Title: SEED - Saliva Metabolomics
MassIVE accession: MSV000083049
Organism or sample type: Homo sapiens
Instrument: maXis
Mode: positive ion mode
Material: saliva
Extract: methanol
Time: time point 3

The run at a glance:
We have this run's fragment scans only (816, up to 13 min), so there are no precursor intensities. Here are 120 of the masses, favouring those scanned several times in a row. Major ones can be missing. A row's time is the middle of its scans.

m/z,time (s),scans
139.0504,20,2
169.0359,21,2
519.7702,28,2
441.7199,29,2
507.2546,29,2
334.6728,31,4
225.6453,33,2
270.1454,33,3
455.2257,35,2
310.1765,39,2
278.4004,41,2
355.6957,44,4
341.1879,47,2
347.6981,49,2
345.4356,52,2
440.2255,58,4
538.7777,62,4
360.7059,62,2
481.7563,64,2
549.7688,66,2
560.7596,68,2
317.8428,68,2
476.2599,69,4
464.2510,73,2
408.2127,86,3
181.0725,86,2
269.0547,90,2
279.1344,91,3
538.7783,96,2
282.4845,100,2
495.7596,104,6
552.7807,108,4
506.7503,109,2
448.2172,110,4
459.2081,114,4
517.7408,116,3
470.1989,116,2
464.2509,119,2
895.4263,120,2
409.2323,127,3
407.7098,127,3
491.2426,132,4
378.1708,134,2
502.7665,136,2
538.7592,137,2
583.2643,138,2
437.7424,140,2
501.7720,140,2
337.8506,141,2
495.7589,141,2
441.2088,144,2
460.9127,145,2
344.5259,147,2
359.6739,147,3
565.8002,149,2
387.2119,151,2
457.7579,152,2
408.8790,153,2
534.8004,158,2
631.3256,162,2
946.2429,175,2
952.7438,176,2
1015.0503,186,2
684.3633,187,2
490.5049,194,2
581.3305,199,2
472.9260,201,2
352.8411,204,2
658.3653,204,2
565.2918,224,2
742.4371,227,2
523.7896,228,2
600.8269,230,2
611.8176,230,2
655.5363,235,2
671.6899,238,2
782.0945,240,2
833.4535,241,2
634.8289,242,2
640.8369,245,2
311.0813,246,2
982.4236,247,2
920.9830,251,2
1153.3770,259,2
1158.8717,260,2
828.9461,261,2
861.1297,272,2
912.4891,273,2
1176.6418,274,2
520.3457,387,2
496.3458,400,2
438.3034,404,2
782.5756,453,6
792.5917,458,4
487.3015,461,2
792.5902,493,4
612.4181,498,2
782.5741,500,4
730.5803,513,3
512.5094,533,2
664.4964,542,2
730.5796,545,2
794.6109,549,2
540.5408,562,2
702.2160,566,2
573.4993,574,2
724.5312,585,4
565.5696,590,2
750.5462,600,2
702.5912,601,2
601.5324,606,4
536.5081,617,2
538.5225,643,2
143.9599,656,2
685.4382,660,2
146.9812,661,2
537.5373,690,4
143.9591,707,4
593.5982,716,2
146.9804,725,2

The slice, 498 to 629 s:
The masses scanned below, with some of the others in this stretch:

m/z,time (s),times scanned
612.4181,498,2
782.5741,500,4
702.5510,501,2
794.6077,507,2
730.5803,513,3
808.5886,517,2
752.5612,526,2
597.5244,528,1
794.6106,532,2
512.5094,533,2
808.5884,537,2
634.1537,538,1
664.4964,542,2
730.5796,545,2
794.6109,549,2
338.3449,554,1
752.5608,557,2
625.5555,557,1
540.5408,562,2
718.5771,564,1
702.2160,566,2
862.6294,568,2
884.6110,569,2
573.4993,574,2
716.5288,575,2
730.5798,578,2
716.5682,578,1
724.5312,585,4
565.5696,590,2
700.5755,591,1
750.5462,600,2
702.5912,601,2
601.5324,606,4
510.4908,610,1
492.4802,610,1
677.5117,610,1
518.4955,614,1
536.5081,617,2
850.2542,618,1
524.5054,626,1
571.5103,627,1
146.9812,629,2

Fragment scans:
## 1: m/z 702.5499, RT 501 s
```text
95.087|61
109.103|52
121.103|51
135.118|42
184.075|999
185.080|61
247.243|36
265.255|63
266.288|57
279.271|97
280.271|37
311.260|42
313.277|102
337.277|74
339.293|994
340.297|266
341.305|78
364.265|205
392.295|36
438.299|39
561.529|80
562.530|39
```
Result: Composition C39H77NO7P+; not identified further.
Peaks: 561.529: C37H69O3+ (loss of C2H8NO4P); 341.305: C21H41O3+; 311.260: C19H35O3+; 279.271: C19H35O+; 265.255: C18H33O+; 135.118: C10H15+; 109.103: C8H13+

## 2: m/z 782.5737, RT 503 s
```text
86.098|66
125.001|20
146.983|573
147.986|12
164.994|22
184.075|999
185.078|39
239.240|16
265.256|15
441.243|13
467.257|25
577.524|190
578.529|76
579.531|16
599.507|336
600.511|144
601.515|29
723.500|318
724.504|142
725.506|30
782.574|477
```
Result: Composition C42H82NNaO8P+; not identified further. Class: Glycerophospholipids.
Peaks: 782.574: C42H82NNaO8P+ (precursor); 723.500: C39H73NaO8P+ (loss of C3H9N); 86.098: C5H12N+

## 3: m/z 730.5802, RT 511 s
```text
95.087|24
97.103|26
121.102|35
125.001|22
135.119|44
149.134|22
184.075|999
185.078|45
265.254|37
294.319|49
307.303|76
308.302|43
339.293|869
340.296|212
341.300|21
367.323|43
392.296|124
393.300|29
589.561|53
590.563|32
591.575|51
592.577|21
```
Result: Composition C41H81NO7P+; not identified further. Class: Glycerophospholipids.
Peaks: 591.575: C39H75O3+ (loss of C2H6NO4P); 589.561: C39H73O3+ (loss of C2H8NO4P); 367.323: C23H43O3+; 307.303: C21H39O+

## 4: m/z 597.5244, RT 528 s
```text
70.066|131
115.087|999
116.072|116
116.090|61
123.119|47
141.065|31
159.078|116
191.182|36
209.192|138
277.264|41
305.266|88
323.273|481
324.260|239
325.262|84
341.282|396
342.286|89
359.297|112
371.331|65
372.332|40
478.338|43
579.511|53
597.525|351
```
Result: C35H69N2O5+; most likely C35H68N2O5 as [M+H]+. No structure assigned. Class: Carboxylic acids and derivatives.
Peaks: 597.525: C35H69N2O5+ (precursor); 579.511: C35H67N2O4+ (loss of H2O); 341.282: C19H37N2O3+; 323.273: C24H35+; 277.264: C18H33N2+; 209.192: C14H25O+; 159.078: C6H11N2O3+; 116.072: C5H10NO2+; 115.087: C5H11N2O+; 70.066: C4H8N+
Chance of each structure for C35H68N2O5 [M+H]+: 19% CCCCCCCCCCCCCCCC(=O)OC(CCCCCCCCCCC)CC(=O)NC(CCCN)C(=O)O (in silico); 4% CCCCCCCCCCCCCCCC(=O)OC(CCCCCC)CCCCCCC(=O)NC(CCCN)C(=O)O; 3% CCCCCCCCCCCCCCCC(=O)NCCCC(NC(=O)CC(O)CCCCCCCCCCC)C(=O)O (in silico); 74% none of these

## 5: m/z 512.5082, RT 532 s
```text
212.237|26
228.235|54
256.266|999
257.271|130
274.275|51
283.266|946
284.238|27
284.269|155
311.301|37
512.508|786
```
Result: Composition C32H66NO3+; not identified further.
Peaks: 512.508: C32H66NO3+ (precursor); 283.266: C18H35O2+; 274.275: C16H36NO2+; 256.266: C16H34NO+

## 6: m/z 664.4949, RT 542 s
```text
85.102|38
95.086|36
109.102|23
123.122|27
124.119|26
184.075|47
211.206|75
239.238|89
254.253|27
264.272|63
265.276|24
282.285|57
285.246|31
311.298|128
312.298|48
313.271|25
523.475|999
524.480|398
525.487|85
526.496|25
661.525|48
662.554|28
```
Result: PE 30:0, C35H70NO8P, [M+H]+; phosphatidylethanolamine by its class-specific fragments. Sum composition; the individual chains are not resolved.
Peaks: 525.487: C33H65O4+ (loss of C2H6NO4P); 523.475: C33H63O4+ (loss of C2H8NO4P); 311.298: C20H39O2+; 239.238: C16H31O+; 211.206: C14H27O+

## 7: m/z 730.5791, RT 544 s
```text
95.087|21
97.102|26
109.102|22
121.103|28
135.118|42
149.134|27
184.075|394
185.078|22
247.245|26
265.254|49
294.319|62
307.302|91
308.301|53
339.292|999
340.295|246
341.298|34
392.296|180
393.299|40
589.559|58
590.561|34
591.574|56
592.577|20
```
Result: Composition C41H81NO7P+; not identified further. Class: Glycerophospholipids.
Peaks: 591.574: C39H75O3+ (loss of C2H6NO4P); 589.559: C39H73O3+ (loss of C2H8NO4P); 307.302: C21H39O+; 265.254: C18H33O+; 135.118: C10H15+

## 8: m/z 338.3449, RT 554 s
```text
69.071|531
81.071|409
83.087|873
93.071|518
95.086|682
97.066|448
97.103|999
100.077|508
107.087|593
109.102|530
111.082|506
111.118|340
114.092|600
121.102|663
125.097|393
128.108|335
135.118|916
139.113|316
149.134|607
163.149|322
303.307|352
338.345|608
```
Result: Composition C22H44NO+; not identified further. Class: Fatty Acyls.
Peaks: 338.345: C22H44NO+ (precursor); 303.307: C22H39+ (loss of H2O + NH3); 163.149: C12H19+; 149.134: C11H17+; 139.113: C9H15O+ (loss of C13H29N); 135.118: C10H15+; 128.108: C7H14NO+; 125.097: C8H13O+; 121.102: C9H13+; 114.092: C6H12NO+; 111.118: C8H15+; 111.082: C7H11O+; 109.102: C8H13+; 107.087: C8H11+; 100.077: C5H10NO+; 97.103: C7H13+; 97.066: C6H9O+; 95.086: C7H11+; 93.071: C7H9+; 83.087: C6H11+; 81.071: C6H9+; 69.071: C5H9+

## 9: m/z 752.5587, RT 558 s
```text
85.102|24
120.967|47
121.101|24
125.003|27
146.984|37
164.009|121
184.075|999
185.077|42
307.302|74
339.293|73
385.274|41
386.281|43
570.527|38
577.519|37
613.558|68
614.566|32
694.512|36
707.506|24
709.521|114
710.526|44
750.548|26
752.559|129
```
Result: C43H79NO7P+; most likely C43H78NO7P as [M+H]+. No structure assigned. Class: Glycerophospholipids. This scan alone may not settle the call.
Peaks: 752.559: C43H79NO7P+ (precursor); 709.521: C41H74O7P+ (loss of C2H5N); 613.558: C41H73O3+ (loss of C2H6NO4P); 386.281: C21H41NO3P+; 307.302: C21H39O+; 120.967: C2H2O4P+

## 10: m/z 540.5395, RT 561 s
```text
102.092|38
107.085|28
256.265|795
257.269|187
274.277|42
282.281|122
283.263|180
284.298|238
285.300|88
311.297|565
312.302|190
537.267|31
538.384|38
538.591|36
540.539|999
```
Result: Composition C34H70NO3+; not identified further.
Peaks: 540.539: C34H70NO3+ (precursor); 311.297: C20H39O2+; 283.263: C18H35O2+; 282.281: C18H36NO+; 274.277: C16H36NO2+; 256.265: C16H34NO+; 102.092: C5H12NO+

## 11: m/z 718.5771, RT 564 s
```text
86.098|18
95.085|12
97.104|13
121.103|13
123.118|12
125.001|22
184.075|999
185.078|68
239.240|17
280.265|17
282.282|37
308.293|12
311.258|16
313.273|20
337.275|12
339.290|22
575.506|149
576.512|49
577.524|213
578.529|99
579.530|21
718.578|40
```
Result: [M+H]+ of PC O-32:1, C40H80NO7P (rule-based lipid annotation). Sum composition; the individual chains are not resolved.
Peaks: 718.578: C40H81NO7P+ (precursor); 577.524: C37H69O4+; 575.506: C37H67O4+

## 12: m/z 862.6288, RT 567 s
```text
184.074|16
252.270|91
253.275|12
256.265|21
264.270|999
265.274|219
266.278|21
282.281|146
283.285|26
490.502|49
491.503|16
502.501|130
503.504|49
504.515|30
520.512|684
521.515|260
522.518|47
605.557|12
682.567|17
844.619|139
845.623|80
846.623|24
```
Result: Hex2Cer 18:1;O2/16:0, C46H87NO13, [M+H]+ (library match). Double-bond positions are not determined. (dihexosylceramide).
Peaks: 844.619: C46H86NO12+ (loss of H2O); 682.567: C40H76NO7+ (loss of C6H12O6); 520.512: C34H66NO2+; 504.515: C34H66NO+; 502.501: C34H64NO+; 490.502: C33H64NO+; 282.281: C18H36NO+; 264.270: C18H34N+; 256.265: C16H34NO+; 252.270: C17H34N+

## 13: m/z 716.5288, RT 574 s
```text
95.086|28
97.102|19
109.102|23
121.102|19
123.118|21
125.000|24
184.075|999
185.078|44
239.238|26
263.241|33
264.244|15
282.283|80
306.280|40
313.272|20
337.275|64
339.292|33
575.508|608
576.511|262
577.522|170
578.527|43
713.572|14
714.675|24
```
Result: Composition C39H75NO8P+; not identified further.
Peaks: 577.522: C37H69O4+ (loss of C2H6NO4P); 575.508: C37H67O4+ (loss of C2H8NO4P); 337.275: C21H37O3+

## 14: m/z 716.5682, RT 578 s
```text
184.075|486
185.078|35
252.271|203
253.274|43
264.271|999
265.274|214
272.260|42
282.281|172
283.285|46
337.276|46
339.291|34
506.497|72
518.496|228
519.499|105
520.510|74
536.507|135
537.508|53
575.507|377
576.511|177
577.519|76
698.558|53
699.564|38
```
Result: C40H77NO9, [M+H]+: HexCer 34:1;O3 or an isomer (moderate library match). Only the total of carbons and double bonds is known.
Peaks: 698.558: C40H76NO8+ (loss of H2O); 536.507: C34H66NO3+ (loss of C6H12O6); 520.510: C34H66NO2+ (loss of C6H12O7); 506.497: C33H64NO2+; 282.281: C18H36NO+; 272.260: C16H34NO2+; 264.271: C18H34N+; 252.271: C17H34N+; 184.075: C12H10NO+

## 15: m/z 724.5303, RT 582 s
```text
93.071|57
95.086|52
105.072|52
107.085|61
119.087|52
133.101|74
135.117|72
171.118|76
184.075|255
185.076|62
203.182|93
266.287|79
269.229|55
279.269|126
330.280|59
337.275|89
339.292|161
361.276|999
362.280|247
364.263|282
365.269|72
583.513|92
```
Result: Composition C41H75NO7P+; not identified further. Class: Glycerophospholipids.
Peaks: 583.513: C39H67O3+ (loss of C2H8NO4P); 361.276: C23H37O3+; 339.292: C21H39O3+; 337.275: C21H37O3+; 330.280: C22H36NO+; 279.269: C19H35O+; 171.118: C13H15+; 135.117: C10H15+; 133.101: C10H13+; 119.087: C9H11+; 107.085: C8H11+; 95.086: C7H11+; 93.071: C7H9+

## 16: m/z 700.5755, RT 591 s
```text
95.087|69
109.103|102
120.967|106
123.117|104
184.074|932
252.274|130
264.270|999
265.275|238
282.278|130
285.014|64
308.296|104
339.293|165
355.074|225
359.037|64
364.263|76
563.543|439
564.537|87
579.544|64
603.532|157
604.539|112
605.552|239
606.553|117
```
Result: The fragments point to hexosylceramide: HexCer 18:1;O2/16:0, C40H77NO8, [M+H]+. Double-bond positions are not determined.
Peaks: 605.552: C39H73O4+ (loss of CH5NO4); 603.532: C39H71O4+; 564.537: C36H70NO3+ (loss of C4H8O5); 563.543: C37H71O3+ (loss of C3H7NO5); 364.263: C25H34NO+; 308.296: C20H38NO+; 282.278: C18H36NO+; 264.270: C18H34N+; 123.117: C9H15+

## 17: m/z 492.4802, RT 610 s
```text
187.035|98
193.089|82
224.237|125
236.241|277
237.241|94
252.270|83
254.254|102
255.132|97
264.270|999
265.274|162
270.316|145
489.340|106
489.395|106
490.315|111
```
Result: Fragments are those of a ceramide. Mass fits Cer 18:1;O2/14:0, C32H63NO3, as [M+H-H2O]+.
Peaks: 270.316: C18H40N+; 264.270: C18H34N+; 252.270: C17H34N+; 224.237: C15H30N+

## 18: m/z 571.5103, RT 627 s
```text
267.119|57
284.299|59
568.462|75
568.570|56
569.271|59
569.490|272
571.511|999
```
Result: Tentative formulas, best first: C38H67O3+, score 0.17. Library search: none.

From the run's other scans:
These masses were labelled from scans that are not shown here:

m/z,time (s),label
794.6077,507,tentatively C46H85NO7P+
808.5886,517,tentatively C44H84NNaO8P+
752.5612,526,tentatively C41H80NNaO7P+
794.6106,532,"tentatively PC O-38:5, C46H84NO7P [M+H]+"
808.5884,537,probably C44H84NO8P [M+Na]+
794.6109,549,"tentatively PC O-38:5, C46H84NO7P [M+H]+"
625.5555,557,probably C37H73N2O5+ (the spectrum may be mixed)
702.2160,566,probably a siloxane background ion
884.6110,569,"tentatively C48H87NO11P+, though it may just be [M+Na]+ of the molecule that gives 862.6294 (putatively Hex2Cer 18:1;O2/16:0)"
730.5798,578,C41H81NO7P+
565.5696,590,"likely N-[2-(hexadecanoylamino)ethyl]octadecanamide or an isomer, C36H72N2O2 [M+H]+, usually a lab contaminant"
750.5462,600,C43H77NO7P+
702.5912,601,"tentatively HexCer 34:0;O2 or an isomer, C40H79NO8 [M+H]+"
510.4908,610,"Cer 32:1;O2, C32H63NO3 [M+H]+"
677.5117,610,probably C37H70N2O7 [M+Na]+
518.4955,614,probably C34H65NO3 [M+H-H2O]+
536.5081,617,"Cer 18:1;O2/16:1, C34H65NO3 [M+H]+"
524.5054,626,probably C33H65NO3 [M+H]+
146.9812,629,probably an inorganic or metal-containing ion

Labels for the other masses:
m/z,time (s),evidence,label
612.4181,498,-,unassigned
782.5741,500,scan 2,C42H82NNaO8P+
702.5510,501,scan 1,C39H77NO7P+
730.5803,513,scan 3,C41H81NO7P+
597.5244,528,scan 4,probably C35H68N2O5 [M+H]+
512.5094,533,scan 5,C32H66NO3+
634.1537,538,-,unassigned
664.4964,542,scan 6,"PE 30:0, C35H70NO8P [M+H]+"
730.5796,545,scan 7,C41H81NO7P+
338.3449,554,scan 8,C22H44NO+
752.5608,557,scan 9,probably C43H78NO7P [M+H]+
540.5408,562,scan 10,C34H70NO3+
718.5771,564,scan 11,"PC O-32:1, C40H80NO7P [M+H]+"
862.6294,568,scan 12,"putatively Hex2Cer 18:1;O2/16:0, C46H87NO13 [M+H]+"
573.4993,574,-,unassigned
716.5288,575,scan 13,C39H75NO8P+
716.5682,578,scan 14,"tentatively HexCer 34:1;O3 or an isomer, C40H77NO9 [M+H]+"
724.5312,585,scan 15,C41H75NO7P+
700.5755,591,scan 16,"HexCer 18:1;O2/16:0, C40H77NO8 [M+H]+"
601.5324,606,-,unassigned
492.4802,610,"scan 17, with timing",probably [M+H-H2O]+ of the molecule that gives 510.4908 (Cer 32:1;O2)
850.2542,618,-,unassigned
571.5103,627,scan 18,unassigned

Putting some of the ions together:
- At 610 s, 2 masses probably come from one molecule, Cer 32:1;O2 (C32H63NO3): 510.4908 [M+H]+ and 492.4802 [M+H-H2O]+.